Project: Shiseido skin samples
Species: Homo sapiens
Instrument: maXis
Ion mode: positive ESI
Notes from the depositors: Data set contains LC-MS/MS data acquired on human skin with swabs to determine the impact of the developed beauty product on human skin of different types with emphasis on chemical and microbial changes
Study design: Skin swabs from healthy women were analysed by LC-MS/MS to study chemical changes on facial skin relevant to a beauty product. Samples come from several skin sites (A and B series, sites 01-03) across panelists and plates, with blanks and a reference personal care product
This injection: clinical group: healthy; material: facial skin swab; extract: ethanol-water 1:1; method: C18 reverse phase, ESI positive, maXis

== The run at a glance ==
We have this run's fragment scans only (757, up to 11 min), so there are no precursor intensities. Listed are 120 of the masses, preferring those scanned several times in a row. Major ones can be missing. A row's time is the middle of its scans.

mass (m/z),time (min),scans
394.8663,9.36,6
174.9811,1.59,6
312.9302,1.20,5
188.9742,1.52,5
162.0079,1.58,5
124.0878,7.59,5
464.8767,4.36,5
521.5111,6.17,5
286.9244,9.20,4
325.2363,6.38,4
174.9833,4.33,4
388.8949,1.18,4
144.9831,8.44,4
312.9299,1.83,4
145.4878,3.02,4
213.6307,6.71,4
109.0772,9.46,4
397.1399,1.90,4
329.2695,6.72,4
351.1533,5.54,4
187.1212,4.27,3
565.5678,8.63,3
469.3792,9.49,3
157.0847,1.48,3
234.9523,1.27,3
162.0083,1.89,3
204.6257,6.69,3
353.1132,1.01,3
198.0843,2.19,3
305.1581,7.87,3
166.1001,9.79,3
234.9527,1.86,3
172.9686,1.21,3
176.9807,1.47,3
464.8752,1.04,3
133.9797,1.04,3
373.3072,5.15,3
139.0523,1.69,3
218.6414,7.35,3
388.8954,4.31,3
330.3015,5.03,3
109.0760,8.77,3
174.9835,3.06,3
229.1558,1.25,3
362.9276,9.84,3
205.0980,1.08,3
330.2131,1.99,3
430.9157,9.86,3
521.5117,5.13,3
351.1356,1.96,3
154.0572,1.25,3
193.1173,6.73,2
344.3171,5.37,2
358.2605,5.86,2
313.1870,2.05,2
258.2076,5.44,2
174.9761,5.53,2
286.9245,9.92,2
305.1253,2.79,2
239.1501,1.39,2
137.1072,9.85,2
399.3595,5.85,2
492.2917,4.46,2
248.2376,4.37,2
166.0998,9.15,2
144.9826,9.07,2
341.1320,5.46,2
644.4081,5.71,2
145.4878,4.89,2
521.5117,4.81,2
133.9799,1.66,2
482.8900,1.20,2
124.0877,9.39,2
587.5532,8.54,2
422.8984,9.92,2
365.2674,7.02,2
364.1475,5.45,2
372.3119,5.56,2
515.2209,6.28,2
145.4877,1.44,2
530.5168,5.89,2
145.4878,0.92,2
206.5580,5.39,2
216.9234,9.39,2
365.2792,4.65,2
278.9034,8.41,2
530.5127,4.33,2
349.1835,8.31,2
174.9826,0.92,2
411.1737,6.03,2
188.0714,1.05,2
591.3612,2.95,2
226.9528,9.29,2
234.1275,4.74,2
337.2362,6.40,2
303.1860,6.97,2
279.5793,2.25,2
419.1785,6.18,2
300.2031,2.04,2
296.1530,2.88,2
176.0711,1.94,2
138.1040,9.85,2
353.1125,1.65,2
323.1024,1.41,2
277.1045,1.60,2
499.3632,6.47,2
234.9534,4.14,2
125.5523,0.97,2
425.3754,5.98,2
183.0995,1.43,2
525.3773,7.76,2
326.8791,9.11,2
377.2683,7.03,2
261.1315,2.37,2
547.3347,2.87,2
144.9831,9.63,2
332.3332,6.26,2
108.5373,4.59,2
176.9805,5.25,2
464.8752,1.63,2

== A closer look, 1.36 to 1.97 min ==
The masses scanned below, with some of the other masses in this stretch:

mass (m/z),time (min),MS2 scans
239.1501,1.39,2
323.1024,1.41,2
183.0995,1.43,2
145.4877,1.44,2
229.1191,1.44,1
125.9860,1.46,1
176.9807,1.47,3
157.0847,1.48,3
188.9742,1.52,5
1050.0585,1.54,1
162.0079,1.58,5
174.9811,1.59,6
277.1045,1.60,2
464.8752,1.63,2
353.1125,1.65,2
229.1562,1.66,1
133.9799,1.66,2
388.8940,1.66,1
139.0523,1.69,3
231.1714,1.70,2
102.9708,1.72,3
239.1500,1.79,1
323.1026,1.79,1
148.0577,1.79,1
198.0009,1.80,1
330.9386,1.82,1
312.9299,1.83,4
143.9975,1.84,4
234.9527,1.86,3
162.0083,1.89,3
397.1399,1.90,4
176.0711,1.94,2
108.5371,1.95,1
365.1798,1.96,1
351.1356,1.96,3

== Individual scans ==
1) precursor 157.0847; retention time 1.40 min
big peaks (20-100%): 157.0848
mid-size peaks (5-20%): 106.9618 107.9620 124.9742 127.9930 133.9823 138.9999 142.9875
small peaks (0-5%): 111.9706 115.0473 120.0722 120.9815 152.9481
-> Best ion formula, uncertain: C6H14NaO3+. This scan alone may not settle the call.

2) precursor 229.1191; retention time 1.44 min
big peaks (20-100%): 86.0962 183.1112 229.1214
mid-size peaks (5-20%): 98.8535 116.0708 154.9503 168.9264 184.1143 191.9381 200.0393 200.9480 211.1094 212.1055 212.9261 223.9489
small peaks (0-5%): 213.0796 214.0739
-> Best ion formula, uncertain: C10H17N2O4+. (p = 0.55).
Annotated peaks: 86.0962 C5H12N+ | 116.0708 C5H10NO2+ | 183.1112 C9H15N2O2+ (loss of CH2O2) | 211.1094 C10H15N2O3+ (loss of H2O)

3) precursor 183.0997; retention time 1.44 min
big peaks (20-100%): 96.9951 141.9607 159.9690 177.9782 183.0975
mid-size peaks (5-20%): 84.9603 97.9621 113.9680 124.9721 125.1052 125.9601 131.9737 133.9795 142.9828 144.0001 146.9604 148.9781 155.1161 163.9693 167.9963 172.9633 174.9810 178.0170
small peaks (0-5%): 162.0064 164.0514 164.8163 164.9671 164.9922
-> Likely inorganic or metal-containing ion. This scan alone may not settle the call. (p = 0.73)

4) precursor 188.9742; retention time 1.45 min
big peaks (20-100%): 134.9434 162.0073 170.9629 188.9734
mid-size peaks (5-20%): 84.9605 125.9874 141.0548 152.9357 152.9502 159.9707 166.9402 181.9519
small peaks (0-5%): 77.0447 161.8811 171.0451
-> Likely inorganic or metal-containing ion. (p = 0.80)

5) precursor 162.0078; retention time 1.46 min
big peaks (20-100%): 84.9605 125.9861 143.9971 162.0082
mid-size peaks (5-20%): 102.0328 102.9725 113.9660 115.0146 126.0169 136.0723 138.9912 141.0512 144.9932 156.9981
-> Likely inorganic or metal-containing ion. (p = 0.80)

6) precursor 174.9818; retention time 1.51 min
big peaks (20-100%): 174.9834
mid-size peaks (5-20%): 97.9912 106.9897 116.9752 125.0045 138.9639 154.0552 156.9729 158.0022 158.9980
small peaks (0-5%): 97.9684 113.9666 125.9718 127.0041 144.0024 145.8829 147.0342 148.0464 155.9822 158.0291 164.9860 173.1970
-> Likely inorganic or metal-containing ion. This scan alone may not settle the call. (p = 0.78)

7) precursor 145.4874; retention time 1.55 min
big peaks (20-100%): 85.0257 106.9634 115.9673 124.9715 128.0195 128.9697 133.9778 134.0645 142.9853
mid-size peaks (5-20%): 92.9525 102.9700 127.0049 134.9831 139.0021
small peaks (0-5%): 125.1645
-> Likely inorganic or metal-containing ion. (p = 0.80)

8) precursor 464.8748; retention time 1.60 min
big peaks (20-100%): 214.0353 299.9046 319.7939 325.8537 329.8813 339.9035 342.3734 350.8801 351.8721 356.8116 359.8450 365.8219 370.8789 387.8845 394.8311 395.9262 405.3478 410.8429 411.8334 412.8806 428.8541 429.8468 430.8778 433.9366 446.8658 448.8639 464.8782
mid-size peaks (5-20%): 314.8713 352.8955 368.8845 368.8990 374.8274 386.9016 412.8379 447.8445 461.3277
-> Mass differences fit NH3 to 447.8445, H2O to 446.8658, 2 H2O to 428.8541, 3 H2O to 410.8429.

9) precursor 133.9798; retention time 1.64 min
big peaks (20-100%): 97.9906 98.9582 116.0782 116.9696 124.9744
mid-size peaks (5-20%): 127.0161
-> Likely inorganic or metal-containing ion. This scan alone may not settle the call. (p = 0.55)

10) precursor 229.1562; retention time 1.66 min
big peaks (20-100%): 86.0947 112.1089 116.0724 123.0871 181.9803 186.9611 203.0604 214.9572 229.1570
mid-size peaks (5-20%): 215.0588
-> Ion formula C11H21N2O3+; adduct and structure open. This scan alone may not settle the call.

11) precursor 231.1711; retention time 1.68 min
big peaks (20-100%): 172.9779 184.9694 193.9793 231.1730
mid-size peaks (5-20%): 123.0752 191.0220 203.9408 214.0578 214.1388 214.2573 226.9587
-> Best ion formula, uncertain: C11H23N2O3+. This scan alone may not settle the call.

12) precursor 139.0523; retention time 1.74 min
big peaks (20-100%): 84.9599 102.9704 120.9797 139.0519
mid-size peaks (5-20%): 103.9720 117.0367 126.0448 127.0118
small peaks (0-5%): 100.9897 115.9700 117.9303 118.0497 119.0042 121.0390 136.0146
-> Likely inorganic or metal-containing ion. (p = 0.80)

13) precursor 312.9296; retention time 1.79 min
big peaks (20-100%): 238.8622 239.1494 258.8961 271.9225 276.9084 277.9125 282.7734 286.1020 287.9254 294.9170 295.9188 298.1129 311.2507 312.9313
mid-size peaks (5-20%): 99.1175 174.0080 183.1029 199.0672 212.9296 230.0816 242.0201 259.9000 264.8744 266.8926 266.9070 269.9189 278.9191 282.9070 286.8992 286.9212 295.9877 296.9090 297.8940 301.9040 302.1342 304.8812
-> Likely inorganic or metal-containing ion. This scan alone may not settle the call. (p = 0.75)

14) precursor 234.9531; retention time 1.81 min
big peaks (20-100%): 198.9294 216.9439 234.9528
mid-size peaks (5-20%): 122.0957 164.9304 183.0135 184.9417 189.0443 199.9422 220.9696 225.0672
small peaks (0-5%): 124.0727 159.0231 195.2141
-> Likely inorganic or metal-containing ion. This scan alone may not settle the call. (p = 0.78)

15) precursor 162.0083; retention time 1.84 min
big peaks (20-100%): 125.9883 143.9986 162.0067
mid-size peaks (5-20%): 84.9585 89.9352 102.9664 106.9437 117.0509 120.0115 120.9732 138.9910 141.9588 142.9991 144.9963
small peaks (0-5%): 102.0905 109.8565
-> Likely inorganic or metal-containing ion. This scan alone may not settle the call. (p = 0.78)

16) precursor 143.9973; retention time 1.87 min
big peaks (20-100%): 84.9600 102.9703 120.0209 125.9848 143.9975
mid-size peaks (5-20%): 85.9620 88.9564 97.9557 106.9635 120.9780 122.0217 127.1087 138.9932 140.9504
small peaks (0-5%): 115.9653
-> Likely inorganic or metal-containing ion. This scan alone may not settle the call. (p = 0.78)

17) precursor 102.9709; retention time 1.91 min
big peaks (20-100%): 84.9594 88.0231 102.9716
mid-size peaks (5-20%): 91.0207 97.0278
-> Likely inorganic or metal-containing ion. This scan alone may not settle the call. (p = 0.77)

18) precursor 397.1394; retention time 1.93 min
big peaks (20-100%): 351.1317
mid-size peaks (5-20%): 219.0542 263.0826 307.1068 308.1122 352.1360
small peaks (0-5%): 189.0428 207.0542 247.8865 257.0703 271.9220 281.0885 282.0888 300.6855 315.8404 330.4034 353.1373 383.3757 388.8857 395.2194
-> Mass differences fit CH2O2 to 351.1317. Tentative formulas, best first: C21H21N2O6+ 0.76. If right, neutral C21H20N2O6, [M+H]+. Under C21H21N2O6+: assigned product ions: 351.1317 C20H19N2O4+, 307.1068 C18H15N2O3+, 263.0826 C16H11N2O2+.

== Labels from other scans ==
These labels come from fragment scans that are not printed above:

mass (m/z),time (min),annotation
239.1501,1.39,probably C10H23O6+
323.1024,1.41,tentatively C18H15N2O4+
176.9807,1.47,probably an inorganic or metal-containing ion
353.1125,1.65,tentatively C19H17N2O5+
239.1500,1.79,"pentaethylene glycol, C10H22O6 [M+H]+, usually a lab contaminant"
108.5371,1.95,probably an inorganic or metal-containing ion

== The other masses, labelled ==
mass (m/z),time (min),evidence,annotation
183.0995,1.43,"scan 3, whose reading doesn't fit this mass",not assigned
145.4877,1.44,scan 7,probably an inorganic or metal-containing ion
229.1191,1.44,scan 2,tentatively C10H17N2O4+
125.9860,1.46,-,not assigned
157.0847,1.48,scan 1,tentatively C6H14NaO3+
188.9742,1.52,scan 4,probably an inorganic or metal-containing ion
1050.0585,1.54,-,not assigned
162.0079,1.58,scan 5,probably an inorganic or metal-containing ion
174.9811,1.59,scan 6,probably an inorganic or metal-containing ion
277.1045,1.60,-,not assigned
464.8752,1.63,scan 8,not assigned
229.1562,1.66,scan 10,probably C11H21N2O3+
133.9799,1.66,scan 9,probably an inorganic or metal-containing ion
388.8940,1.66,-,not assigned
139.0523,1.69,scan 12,probably an inorganic or metal-containing ion
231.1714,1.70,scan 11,tentatively C11H23N2O3+
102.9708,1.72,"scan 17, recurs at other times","probably an inorganic or metal-containing ion (perhaps background, or a peak's tail)"
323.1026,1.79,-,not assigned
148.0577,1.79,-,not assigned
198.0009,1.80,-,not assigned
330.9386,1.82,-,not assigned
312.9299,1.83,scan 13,probably an inorganic or metal-containing ion
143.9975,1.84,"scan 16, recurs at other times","probably an inorganic or metal-containing ion (perhaps background, or a peak's tail)"
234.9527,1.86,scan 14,probably an inorganic or metal-containing ion
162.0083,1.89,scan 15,probably an inorganic or metal-containing ion
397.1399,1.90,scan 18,not assigned
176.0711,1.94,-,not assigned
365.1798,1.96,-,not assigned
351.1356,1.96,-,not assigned